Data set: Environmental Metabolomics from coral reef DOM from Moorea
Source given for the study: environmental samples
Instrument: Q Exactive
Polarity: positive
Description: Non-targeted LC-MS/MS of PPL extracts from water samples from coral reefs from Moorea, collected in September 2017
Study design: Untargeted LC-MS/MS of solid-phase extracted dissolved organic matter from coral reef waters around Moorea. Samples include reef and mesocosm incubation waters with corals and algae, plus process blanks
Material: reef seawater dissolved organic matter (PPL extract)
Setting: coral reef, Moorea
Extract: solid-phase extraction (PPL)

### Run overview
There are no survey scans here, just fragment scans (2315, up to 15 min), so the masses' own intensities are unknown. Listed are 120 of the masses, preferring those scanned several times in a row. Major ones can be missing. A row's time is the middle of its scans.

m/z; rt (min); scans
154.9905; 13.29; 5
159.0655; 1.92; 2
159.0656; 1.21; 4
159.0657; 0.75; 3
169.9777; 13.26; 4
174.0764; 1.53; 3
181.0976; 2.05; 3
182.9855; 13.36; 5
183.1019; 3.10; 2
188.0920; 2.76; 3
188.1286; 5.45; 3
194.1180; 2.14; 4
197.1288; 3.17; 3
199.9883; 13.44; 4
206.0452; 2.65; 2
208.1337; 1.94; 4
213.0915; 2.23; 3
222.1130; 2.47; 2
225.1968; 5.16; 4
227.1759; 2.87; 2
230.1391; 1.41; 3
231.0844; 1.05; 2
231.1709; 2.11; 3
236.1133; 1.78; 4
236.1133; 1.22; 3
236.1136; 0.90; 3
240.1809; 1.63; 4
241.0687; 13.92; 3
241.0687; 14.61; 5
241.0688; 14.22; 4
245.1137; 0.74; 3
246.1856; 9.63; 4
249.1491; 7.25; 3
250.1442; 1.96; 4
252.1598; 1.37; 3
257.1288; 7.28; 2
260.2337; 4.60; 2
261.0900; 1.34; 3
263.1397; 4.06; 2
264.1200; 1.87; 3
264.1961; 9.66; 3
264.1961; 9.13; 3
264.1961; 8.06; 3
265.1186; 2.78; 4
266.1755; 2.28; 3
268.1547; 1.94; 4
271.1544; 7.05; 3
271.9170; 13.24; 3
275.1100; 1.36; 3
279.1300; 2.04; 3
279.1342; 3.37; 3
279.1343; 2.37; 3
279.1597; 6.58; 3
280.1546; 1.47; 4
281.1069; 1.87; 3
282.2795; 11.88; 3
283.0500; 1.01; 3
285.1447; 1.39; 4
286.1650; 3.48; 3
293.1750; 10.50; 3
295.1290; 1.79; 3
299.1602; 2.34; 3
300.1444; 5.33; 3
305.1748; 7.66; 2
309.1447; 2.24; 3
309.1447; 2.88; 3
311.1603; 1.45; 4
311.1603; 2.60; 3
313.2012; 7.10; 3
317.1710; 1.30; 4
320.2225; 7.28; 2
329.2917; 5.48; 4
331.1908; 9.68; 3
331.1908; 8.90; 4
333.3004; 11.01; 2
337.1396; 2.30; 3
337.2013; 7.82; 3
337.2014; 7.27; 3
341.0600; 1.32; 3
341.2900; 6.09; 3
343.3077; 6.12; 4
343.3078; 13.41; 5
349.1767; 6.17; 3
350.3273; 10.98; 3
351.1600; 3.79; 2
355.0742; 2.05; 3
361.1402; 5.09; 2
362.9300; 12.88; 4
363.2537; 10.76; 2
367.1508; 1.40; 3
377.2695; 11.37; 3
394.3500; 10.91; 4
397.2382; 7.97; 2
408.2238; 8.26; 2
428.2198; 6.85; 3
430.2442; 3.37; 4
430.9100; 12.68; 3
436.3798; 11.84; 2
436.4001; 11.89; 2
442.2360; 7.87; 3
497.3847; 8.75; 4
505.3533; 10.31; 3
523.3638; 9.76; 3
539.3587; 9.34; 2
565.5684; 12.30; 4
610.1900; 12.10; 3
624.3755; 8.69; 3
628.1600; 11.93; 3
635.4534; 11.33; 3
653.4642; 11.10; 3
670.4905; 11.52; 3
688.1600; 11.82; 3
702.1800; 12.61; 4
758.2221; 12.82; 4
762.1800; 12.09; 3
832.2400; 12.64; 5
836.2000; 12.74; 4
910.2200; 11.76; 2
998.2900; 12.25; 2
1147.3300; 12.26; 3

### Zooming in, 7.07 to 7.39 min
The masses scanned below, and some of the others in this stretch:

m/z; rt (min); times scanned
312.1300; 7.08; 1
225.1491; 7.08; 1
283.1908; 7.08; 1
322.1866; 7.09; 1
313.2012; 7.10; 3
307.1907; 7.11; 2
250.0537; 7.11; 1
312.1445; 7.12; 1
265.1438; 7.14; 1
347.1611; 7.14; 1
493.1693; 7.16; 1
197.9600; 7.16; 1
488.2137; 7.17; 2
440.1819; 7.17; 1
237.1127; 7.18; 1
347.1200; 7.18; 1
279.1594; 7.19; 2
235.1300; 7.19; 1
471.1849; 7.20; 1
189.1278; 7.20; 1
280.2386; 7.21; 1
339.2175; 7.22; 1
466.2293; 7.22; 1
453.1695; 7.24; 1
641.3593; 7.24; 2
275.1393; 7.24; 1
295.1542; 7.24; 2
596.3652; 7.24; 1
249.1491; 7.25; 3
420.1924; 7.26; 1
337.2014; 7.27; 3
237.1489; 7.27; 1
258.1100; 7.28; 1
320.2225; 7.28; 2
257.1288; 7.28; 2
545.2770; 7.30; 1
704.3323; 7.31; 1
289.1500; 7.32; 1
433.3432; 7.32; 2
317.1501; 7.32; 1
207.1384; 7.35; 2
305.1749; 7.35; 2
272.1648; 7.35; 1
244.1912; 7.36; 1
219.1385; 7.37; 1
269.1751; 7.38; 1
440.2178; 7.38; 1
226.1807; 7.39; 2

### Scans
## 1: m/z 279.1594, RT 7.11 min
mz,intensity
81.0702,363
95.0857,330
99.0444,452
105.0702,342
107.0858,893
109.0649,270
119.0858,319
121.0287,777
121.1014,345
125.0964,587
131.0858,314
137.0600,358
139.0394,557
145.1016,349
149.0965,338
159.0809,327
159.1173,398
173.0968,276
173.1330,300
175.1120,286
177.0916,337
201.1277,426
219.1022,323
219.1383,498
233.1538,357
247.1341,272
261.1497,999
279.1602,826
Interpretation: Composition C16H23O4+; not identified further.
Peak assignments:
- 81.0702 C6H9+
- 95.0857 C7H11+
- 99.0444 C5H7O2+
- 105.0702 C8H9+
- 107.0858 C8H11+
- 109.0649 C7H9O+
- 119.0858 C9H11+
- 121.0287 C7H5O2+
- 121.1014 C9H13+
- 125.0964 C8H13O+
- 131.0858 C10H11+
- 137.0600 C8H9O2+
- 139.0394 C7H7O3+
- 145.1016 C11H13+
- 149.0965 C10H13O+
- 159.0809 C11H11O+
- 159.1173 C12H15+
- 173.0968 C12H13O+
- 173.1330 C13H17+
- 175.1120 C12H15O+
- 177.0916 C11H13O2+
- 201.1277 C14H17O+ (C2H6O3 lost)
- 219.1022 C13H15O3+ (C3H8O lost)
- 219.1383 C14H19O2+ (C2H4O2 lost)
- 233.1538 C15H21O2+ (CH2O2 lost)
- 247.1341 C15H19O3+ (CH4O lost)
- 261.1497 C16H21O3+ (H2O lost)
- 279.1602 precursor

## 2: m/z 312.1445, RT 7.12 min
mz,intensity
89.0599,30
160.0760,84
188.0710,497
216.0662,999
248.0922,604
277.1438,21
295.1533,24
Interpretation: Best ion formula, uncertain: C15H22NO6+.
Peak assignments:
- 160.0760 C10H10NO+
- 216.0662 C12H10NO3+
- 248.0922 C13H14NO4+

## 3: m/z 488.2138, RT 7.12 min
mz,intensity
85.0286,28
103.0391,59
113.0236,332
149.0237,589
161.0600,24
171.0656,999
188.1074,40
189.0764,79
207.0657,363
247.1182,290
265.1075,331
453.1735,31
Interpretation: C22H34NO11+; most likely C22H30O11 as [M+NH4]+. No structure assigned.
Peak assignments:
- 103.0391 C4H7O3+
- 113.0236 C5H5O3+
- 149.0237 C8H5O3+
- 171.0656 C8H11O4+
- 188.1074 C12H14NO+
- 189.0764 C8H13O5+
- 207.0657 C11H11O4+
- 247.1182 C11H19O6+
- 265.1075 C14H17O5+

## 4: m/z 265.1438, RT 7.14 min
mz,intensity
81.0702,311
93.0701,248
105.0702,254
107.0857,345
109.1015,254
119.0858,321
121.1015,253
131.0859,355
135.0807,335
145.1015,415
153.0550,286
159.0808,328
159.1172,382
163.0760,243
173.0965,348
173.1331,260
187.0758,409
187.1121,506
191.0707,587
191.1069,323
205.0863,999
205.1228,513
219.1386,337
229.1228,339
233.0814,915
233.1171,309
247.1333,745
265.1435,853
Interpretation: Composition C15H21O4+; not identified further.
Peak assignments:
- 81.0702 C6H9+
- 93.0701 C7H9+
- 105.0702 C8H9+
- 107.0857 C8H11+
- 109.1015 C8H13+
- 119.0858 C9H11+
- 121.1015 C9H13+
- 131.0859 C10H11+
- 135.0807 C9H11O+
- 145.1015 C11H13+
- 153.0550 C8H9O3+
- 159.0808 C11H11O+
- 159.1172 C12H15+
- 163.0760 C10H11O2+
- 173.0965 C12H13O+ (C3H8O3 lost)
- 173.1331 C13H17+ (C2H4O4 lost)
- 187.0758 C12H11O2+
- 187.1121 C13H15O+ (C2H6O3 lost)
- 191.0707 C11H11O3+ (C4H10O lost)
- 191.1069 C12H15O2+ (C3H6O2 lost)
- 205.0863 C12H13O3+ (C3H8O lost)
- 205.1228 C13H17O2+ (C2H4O2 lost)
- 219.1386 C14H19O2+ (CH2O2 lost)
- 229.1228 C15H17O2+ (2 H2O lost)
- 233.1171 C14H17O3+ (CH4O lost)
- 247.1333 C15H19O3+ (H2O lost)
- 265.1435 precursor

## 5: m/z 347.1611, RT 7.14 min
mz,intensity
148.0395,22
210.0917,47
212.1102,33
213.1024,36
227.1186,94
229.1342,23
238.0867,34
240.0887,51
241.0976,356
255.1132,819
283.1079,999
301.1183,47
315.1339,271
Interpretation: C18H23N2O5+; most likely C18H22N2O5 as [M+H]+. No structure assigned.
Peak assignments:
- 210.0917 C14H12NO+
- 227.1186 C14H15N2O+
- 241.0976 C14H13N2O2+
- 255.1132 C15H15N2O2+ (C3H8O3 lost)
- 283.1079 C16H15N2O3+
- 301.1183 C16H17N2O4+ (C2H6O lost)
- 315.1339 C17H19N2O4+ (CH4O lost)

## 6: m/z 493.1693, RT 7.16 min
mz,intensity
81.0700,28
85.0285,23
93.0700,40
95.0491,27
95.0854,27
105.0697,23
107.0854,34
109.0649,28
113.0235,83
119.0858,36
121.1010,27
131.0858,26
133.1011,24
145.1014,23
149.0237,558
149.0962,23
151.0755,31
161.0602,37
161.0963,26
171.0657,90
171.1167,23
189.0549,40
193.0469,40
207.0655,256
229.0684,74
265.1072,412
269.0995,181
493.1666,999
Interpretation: Appears at about the same time as scan 3, and the two masses fit one molecule, C22H30O11, as [M+NH4]+ there and [M+Na]+ here. So this ion is probably C22H30NaO11+.
Peak assignments:
- 81.0700 C6H9+
- 85.0285 C4H5O2+
- 93.0700 C7H9+
- 95.0491 C6H7O+
- 95.0854 C7H11+
- 105.0697 C8H9+
- 107.0854 C8H11+
- 109.0649 C7H9O+
- 113.0235 C5H5O3+
- 119.0858 C9H11+
- 121.1010 C9H13+
- 131.0858 C10H11+
- 133.1011 C10H13+
- 145.1014 C11H13+
- 149.0237 C8H5O3+
- 149.0962 C10H13O+
- 151.0755 C9H11O2+
- 161.0602 C10H9O2+
- 161.0963 C11H13O+
- 171.0657 C8H11O4+
- 171.1167 C13H15+
- 189.0549 C11H9O3+
- 193.0469 C8H10NaO4+
- 207.0655 C11H11O4+
- 229.0684 C8H14NaO6+
- 265.1072 C14H17O5+
- 269.0995 C11H18NaO6+
- 493.1666 precursor

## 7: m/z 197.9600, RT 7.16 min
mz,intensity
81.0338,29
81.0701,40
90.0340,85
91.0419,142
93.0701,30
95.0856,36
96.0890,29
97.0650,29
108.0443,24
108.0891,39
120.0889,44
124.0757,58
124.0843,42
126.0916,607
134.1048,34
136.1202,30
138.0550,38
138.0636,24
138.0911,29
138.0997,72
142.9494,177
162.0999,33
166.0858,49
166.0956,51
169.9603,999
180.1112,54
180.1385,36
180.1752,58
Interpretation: No confident formula. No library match.

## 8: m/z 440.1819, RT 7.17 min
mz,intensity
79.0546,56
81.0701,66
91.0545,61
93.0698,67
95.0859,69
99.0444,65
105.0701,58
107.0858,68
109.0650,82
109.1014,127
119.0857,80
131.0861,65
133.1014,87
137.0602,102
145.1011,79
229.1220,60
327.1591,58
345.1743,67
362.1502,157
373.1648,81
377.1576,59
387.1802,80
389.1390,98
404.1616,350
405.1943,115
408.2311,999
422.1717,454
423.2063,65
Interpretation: Mass differences fit H2O to 422.1717, 2 H2O to 404.1616. Fragments with one fitting formula: 145.1011 C11H13+, 137.0602 C8H9O2+, 133.1014 C10H13+, 131.0861 C10H11+, 119.0857 C9H11+, 109.1014 C8H13+, 109.0650 C7H9O+, 107.0858 C8H11+, 105.0701 C8H9+, 99.0444 C5H7O2+, 95.0859 C7H11+, 93.0698 C7H9+, 91.0545 C7H7+, 81.0701 C6H9+, 79.0546 C6H7+. No confident formula. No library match.

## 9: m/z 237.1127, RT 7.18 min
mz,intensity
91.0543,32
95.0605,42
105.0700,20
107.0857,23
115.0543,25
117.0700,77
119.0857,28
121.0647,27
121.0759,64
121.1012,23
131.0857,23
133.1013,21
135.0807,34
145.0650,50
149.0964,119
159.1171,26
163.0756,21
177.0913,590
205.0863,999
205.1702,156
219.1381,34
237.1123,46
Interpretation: Composition C13H17O4+; not identified further.
Peak assignments:
- 117.0700 C9H9+
- 145.0650 C10H9O+ (C3H8O3 lost)
- 149.0964 C10H13O+ (C3H4O3 lost)
- 177.0913 C11H13O2+ (C2H4O2 lost)
- 205.0863 C12H13O3+ (CH4O lost)
- 237.1123 precursor

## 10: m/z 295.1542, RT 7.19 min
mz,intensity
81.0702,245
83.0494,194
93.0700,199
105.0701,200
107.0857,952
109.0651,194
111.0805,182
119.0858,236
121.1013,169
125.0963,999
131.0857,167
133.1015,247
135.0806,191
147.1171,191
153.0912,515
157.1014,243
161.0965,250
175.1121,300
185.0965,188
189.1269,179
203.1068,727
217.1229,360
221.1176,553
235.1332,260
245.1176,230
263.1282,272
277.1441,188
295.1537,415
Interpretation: Composition C16H23O5+; not identified further.
Peak assignments:
- 81.0702 C6H9+
- 83.0494 C5H7O+
- 93.0700 C7H9+
- 105.0701 C8H9+
- 107.0857 C8H11+
- 109.0651 C7H9O+
- 111.0805 C7H11O+
- 119.0858 C9H11+
- 121.1013 C9H13+
- 125.0963 C8H13O+
- 131.0857 C10H11+
- 133.1015 C10H13+
- 135.0806 C9H11O+
- 147.1171 C11H15+
- 153.0912 C9H13O2+
- 157.1014 C12H13+
- 161.0965 C11H13O+
- 175.1121 C12H15O+
- 185.0965 C13H13O+
- 189.1269 C13H17O+
- 203.1068 C13H15O2+ (C3H8O3 lost)
- 217.1229 C14H17O2+ (C2H6O3 lost)
- 221.1176 C13H17O3+ (C3H6O2 lost)
- 235.1332 C14H19O3+ (C2H4O2 lost)
- 245.1176 C15H17O3+
- 263.1282 C15H19O4+ (CH4O lost)
- 277.1441 C16H21O4+ (H2O lost)
- 295.1537 precursor

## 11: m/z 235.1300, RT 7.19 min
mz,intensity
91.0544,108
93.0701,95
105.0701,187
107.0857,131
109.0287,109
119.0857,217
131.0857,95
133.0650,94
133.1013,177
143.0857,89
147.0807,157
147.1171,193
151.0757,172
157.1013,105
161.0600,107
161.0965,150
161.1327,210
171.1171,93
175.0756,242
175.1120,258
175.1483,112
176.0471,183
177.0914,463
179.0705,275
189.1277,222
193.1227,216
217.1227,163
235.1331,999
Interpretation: Fragments with one fitting formula: 107.0857 C8H11+, 93.0701 C7H9+. No confident formula. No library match.

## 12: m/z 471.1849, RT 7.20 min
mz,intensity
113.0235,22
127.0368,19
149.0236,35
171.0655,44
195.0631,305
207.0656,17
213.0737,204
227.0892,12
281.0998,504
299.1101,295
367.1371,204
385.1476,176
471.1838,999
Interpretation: [M+Na]+ of C20H32O11, probably CC(O)CC(=O)OC(C)CC(=O)OC(C)CC(=O)OC(C)CC(=O)OC(C)CC(=O)O.
Peak assignments:
- 113.0235 C5H5O3+
- 149.0236 C8H5O3+
- 171.0655 C8H11O4+
- 195.0631 C8H12NaO4+
- 213.0737 C8H14NaO5+
- 281.0998 C12H18NaO6+
- 299.1101 C12H20NaO7+
- 367.1371 C16H24NaO8+
- 385.1476 C16H26NaO9+ (C4H6O2 lost)
- 471.1838 precursor
Candidates for C20H32O11 [M+Na]+, with the chance of each:
- CC(O)CC(=O)OC(C)CC(=O)OC(C)CC(=O)OC(C)CC(=O)OC(C)CC(=O)O (78%)
- something else (22%)

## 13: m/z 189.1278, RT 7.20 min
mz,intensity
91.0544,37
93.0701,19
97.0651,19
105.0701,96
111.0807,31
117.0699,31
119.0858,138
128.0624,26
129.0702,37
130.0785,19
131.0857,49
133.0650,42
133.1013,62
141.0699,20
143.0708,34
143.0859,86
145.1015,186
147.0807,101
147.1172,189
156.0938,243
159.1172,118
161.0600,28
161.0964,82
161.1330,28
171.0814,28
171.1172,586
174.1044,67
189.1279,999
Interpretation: Composition C13H17O+; not identified further.
Peak assignments:
- 91.0544 C7H7+ (C6H10O lost)
- 105.0701 C8H9+ (C5H8O lost)
- 111.0807 C7H11O+ (C6H6 lost)
- 117.0699 C9H9+ (C4H8O lost)
- 119.0858 C9H11+ (C4H6O lost)
- 129.0702 C10H9+ (C3H8O lost)
- 131.0857 C10H11+ (C3H6O lost)
- 133.0650 C9H9O+ (C4H8 lost)
- 133.1013 C10H13+ (C3H4O lost)
- 143.0859 C11H11+ (C2H6O lost)
- 145.1015 C11H13+ (C2H4O lost)
- 147.0807 C10H11O+ (C3H6 lost)
- 147.1172 C11H15+ (C2H2O lost)
- 156.0938 C12H12+•
- 159.1172 C12H15+ (CH2O lost)
- 161.0964 C11H13O+ (C2H4 lost)
- 161.1330 C12H17+ (CO lost)
- 171.1172 C13H15+ (H2O lost)
- 174.1044 C12H14O+•
- 189.1279 precursor

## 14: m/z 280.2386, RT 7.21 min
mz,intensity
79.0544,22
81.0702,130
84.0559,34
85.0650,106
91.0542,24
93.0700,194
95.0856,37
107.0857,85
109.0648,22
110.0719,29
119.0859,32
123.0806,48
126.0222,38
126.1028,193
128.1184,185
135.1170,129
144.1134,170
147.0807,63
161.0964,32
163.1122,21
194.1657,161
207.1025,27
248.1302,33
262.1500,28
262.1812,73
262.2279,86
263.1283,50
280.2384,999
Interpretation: Best ion formula, uncertain: C16H30N3O+. This spectrum alone may not be enough to confirm it.
Peak assignments:
- 79.0544 C6H7+
- 81.0702 C6H9+
- 84.0559 C3H6N3+
- 85.0650 C5H9O+
- 91.0542 C7H7+
- 93.0700 C7H9+
- 95.0856 C7H11+
- 107.0857 C8H11+
- 109.0648 C7H9O+
- 110.0719 C5H8N3+
- 119.0859 C9H11+
- 123.0806 C8H11O+
- 126.1028 C6H12N3+
- 128.1184 C6H14N3+
- 135.1170 C10H15+
- 144.1134 C6H14N3O+
- 147.0807 C10H11O+
- 163.1122 C11H15O+
- 194.1657 C11H20N3+ (C5H10O lost)
- 262.2279 C16H28N3+ (H2O lost)
- 280.2384 precursor

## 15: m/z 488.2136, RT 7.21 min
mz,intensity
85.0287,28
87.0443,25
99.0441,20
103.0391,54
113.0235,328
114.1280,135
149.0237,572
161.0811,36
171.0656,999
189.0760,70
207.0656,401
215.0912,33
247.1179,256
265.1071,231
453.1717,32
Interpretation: C22H34NO11+; most likely C22H30O11 as [M+NH4]+. No structure assigned. Class: Carboxylic acids and derivatives.
Peak assignments:
- 103.0391 C4H7O3+
- 113.0235 C5H5O3+
- 149.0237 C8H5O3+
- 171.0656 C8H11O4+
- 189.0760 C8H13O5+
- 207.0656 C11H11O4+
- 247.1179 C11H19O6+
- 265.1071 C14H17O5+

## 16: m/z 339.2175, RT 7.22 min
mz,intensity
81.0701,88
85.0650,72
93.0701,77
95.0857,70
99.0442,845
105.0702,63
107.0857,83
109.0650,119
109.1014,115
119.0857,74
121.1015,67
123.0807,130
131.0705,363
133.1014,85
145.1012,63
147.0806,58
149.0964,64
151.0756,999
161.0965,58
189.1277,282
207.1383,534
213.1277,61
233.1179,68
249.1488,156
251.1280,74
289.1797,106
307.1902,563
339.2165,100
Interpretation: C19H31O5+; most likely C19H30O5 as [M+H]+. No structure assigned.
Peak assignments:
- 81.0701 C6H9+
- 85.0650 C5H9O+
- 93.0701 C7H9+
- 95.0857 C7H11+
- 99.0442 C5H7O2+
- 105.0702 C8H9+
- 107.0857 C8H11+
- 109.0650 C7H9O+
- 109.1014 C8H13+
- 119.0857 C9H11+
- 121.1015 C9H13+
- 123.0807 C8H11O+
- 131.0705 C6H11O3+
- 133.1014 C10H13+
- 145.1012 C11H13+
- 147.0806 C10H11O+
- 149.0964 C10H13O+
- 151.0756 C9H11O2+
- 161.0965 C11H13O+
- 189.1277 C13H17O+
- 207.1383 C13H19O2+
- 249.1488 C15H21O3+ (C4H10O2 lost)
- 251.1280 C14H19O4+ (C5H12O lost)
- 289.1797 C18H25O3+
- 307.1902 C18H27O4+ (CH4O lost)
- 339.2165 precursor

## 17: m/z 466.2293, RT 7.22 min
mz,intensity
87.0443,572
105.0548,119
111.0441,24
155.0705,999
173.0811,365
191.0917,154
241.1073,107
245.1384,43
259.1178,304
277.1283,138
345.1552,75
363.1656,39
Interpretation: Elutes with scan 12, and the two masses fit one molecule, C20H32O11, as [M+Na]+ there and [M+NH4]+ here. [M+NH4]+ of C20H32O11, probably CC(O)CC(=O)OC(C)CC(=O)OC(C)CC(=O)OC(C)CC(=O)OC(C)CC(=O)O.
Peak assignments:
- 87.0443 C4H7O2+
- 105.0548 C4H9O3+
- 155.0705 C8H11O3+
- 173.0811 C8H13O4+
- 191.0917 C8H15O5+
- 241.1073 C12H17O5+
- 245.1384 C12H21O5+
- 259.1178 C12H19O6+
- 277.1283 C12H21O7+
- 345.1552 C16H25O8+
Candidates for C20H32O11 [M+NH4]+, with the chance of each:
- CC(O)CC(=O)OC(C)CC(=O)OC(C)CC(=O)OC(C)CC(=O)OC(C)CC(=O)O (74%)
- something else (26%)

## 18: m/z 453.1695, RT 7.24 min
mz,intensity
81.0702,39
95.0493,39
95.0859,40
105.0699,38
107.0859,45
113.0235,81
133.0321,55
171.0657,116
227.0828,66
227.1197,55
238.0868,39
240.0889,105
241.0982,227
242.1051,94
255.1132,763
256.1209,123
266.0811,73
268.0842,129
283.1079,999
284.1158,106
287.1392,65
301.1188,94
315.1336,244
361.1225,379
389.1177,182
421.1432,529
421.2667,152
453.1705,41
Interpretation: Mass differences fit CH4O to 421.1432. Fragments with one fitting formula: 171.0657 C8H11O4+, 113.0235 C5H5O3+. No confident formula. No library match.

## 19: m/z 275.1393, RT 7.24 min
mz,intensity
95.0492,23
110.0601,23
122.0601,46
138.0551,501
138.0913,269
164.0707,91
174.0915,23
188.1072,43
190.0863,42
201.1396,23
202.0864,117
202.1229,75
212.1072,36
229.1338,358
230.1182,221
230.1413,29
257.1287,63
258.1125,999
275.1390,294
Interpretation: Composition C15H19N2O3+; not identified further.
Peak assignments:
- 122.0601 C7H8NO+
- 138.0551 C7H8NO2+
- 138.0913 C8H12NO+
- 164.0707 C9H10NO2+
- 188.1072 C12H14NO+ (C3H5NO2 lost)
- 190.0863 C11H12NO2+ (C4H7NO lost)
- 202.0864 C12H12NO2+ (C3H7NO lost)
- 202.1229 C13H16NO+ (C2H3NO2 lost)
- 229.1338 C14H17N2O+ (CH2O2 lost)
- 230.1182 C14H16NO2+ (CH3NO lost)
- 257.1287 C15H17N2O2+ (H2O lost)
- 258.1125 C15H16NO3+ (NH3 lost)
- 275.1390 precursor

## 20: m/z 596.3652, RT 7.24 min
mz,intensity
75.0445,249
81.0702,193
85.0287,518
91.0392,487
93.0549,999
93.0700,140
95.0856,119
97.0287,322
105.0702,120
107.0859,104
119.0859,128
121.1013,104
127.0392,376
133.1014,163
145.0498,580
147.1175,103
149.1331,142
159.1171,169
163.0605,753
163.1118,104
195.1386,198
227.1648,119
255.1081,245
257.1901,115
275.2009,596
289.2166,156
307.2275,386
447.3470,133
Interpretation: Best ion formula, uncertain: C26H55NNaO12+. Another ion of the same compound would help confirm this.
Peak assignments:
- 75.0445 C3H7O2+
- 81.0702 C6H9+
- 85.0287 C4H5O2+
- 91.0392 C3H7O3+
- 93.0549 C3H9O3+
- 93.0700 C7H9+
- 95.0856 C7H11+
- 97.0287 C5H5O2+
- 105.0702 C8H9+
- 107.0859 C8H11+
- 119.0859 C9H11+
- 121.1013 C9H13+
- 127.0392 C6H7O3+
- 133.1014 C10H13+
- 145.0498 C6H9O4+
- 147.1175 C11H15+
- 149.1331 C11H17+
- 159.1171 C12H15+
- 163.0605 C6H11O5+
- 163.1118 C11H15O+
- 195.1386 C12H19O2+
- 227.1648 C13H23O3+
- 255.1081 C9H19O8+
- 257.1901 C18H25O+
- 275.2009 C18H27O2+
- 289.2166 C19H29O2+
- 307.2275 C19H31O3+

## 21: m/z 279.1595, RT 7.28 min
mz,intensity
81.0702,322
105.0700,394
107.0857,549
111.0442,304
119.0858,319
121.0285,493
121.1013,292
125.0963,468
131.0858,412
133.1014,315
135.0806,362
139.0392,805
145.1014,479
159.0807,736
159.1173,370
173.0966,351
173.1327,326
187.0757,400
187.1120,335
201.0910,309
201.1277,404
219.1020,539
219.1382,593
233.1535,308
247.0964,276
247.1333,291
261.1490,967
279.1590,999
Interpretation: Composition C16H23O4+; not identified further.
Peak assignments:
- 81.0702 C6H9+
- 105.0700 C8H9+
- 107.0857 C8H11+
- 111.0442 C6H7O2+
- 119.0858 C9H11+
- 121.0285 C7H5O2+
- 121.1013 C9H13+
- 125.0963 C8H13O+
- 131.0858 C10H11+
- 133.1014 C10H13+
- 135.0806 C9H11O+
- 139.0392 C7H7O3+
- 145.1014 C11H13+
- 159.0807 C11H11O+
- 159.1173 C12H15+
- 173.0966 C12H13O+
- 173.1327 C13H17+
- 187.1120 C13H15O+ (C3H8O3 lost)
- 201.0910 C13H13O2+
- 201.1277 C14H17O+ (C2H6O3 lost)
- 219.1020 C13H15O3+ (C3H8O lost)
- 219.1382 C14H19O2+ (C2H4O2 lost)
- 233.1535 C15H21O2+ (CH2O2 lost)
- 247.1333 C15H19O3+ (CH4O lost)
- 261.1490 C16H21O3+ (H2O lost)
- 279.1590 precursor

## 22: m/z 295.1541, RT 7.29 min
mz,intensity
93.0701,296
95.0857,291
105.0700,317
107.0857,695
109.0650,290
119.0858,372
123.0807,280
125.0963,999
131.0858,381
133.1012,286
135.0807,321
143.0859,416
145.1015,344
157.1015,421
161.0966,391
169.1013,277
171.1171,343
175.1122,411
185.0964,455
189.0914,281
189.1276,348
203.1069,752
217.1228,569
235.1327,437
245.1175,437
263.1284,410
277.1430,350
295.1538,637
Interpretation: Composition C16H23O5+; not identified further.
Peak assignments:
- 93.0701 C7H9+
- 95.0857 C7H11+
- 105.0700 C8H9+
- 107.0857 C8H11+
- 109.0650 C7H9O+
- 119.0858 C9H11+
- 123.0807 C8H11O+
- 125.0963 C8H13O+
- 131.0858 C10H11+
- 133.1012 C10H13+
- 135.0807 C9H11O+
- 143.0859 C11H11+
- 145.1015 C11H13+
- 157.1015 C12H13+
- 161.0966 C11H13O+
- 169.1013 C13H13+
- 171.1171 C13H15+
- 175.1122 C12H15O+
- 185.0964 C13H13O+
- 189.0914 C12H13O2+
- 189.1276 C13H17O+
- 203.1069 C13H15O2+ (C3H8O3 lost)
- 217.1228 C14H17O2+ (C2H6O3 lost)
- 235.1327 C14H19O3+ (C2H4O2 lost)
- 245.1175 C15H17O3+
- 263.1284 C15H19O4+ (CH4O lost)
- 277.1430 C16H21O4+ (H2O lost)
- 295.1538 precursor

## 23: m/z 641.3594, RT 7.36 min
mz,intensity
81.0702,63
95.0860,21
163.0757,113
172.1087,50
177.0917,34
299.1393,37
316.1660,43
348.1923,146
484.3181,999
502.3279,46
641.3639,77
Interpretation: Ranked ion formulas (unconfirmed): C31H53N4O8S+ 0.58. The first would be C31H52N4O8S as [M+H]+. Assuming C31H53N4O8S+: assigned ions: 502.3279 C28H44N3O5+, 484.3181 C28H42N3O4+, 348.1923 C18H26N3O4+, 316.1660 C17H22N3O3+, 172.1087 C7H14N3O2+, 163.0757 C10H11O2+, 81.0702 C6H9+. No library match.

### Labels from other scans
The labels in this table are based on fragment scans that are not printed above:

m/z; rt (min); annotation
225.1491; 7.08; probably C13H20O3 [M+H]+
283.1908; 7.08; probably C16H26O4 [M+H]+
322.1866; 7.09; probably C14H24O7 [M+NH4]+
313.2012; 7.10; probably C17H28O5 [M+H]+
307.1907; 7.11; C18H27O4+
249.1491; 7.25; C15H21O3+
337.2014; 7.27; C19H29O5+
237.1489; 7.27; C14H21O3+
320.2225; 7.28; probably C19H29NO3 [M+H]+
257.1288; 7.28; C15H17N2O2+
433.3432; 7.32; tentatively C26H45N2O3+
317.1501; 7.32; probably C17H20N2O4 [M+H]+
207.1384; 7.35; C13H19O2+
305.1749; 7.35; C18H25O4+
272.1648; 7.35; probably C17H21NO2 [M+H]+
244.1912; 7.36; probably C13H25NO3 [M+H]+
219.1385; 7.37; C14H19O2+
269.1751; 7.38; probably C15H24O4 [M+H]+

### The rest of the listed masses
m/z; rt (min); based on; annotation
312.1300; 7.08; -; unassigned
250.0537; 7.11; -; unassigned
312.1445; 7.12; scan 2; tentatively C15H22NO6+
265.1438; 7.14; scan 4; C15H21O4+
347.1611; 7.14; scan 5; probably C18H22N2O5 [M+H]+
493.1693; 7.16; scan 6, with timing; probably [M+Na]+ of the molecule that gives 488.2137 (C22H30O11)
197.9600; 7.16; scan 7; unassigned
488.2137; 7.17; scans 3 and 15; probably C22H30O11 [M+NH4]+
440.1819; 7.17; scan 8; unassigned
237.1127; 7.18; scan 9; C13H17O4+
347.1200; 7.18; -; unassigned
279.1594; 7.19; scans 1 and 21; C16H23O4+
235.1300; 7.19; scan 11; unassigned
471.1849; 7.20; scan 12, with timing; probably [M+Na]+ of the molecule that gives 466.2293 (C20H32O11)
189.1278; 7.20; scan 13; C13H17O+
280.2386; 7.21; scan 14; tentatively C16H30N3O+
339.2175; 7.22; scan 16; probably C19H30O5 [M+H]+
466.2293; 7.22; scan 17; likely CC(O)CC(=O)OC(C)CC(=O)OC(C)CC(=O)OC(C)CC(=O)OC(C)CC(=O)O, C20H32O11 [M+NH4]+
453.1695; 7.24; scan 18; unassigned
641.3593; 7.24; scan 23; unassigned
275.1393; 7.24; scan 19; C15H19N2O3+
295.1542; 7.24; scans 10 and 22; C16H23O5+
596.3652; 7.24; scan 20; tentatively C26H55NNaO12+
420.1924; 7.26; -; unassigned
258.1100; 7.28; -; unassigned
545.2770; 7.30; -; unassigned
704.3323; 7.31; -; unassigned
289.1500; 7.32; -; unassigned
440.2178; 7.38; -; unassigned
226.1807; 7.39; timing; probably [M+H-H2O]+ of the molecule that gives 244.1912 (C13H25NO3)

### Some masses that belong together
- At 7.17 min, 2 masses probably come from one molecule, C22H30O11: 488.2137 [M+NH4]+ and 493.1693 [M+Na]+.
- At 7.22 min, 2 masses probably come from one molecule, likely CC(O)CC(=O)OC(C)CC(=O)OC(C)CC(=O)OC(C)CC(=O)OC(C)CC(=O)O (C20H32O11): 466.2293 [M+NH4]+ and 471.1849 [M+Na]+.
- At 7.36 min, 2 masses probably come from one molecule, C13H25NO3: 244.1912 [M+H]+ and 226.1807 [M+H-H2O]+.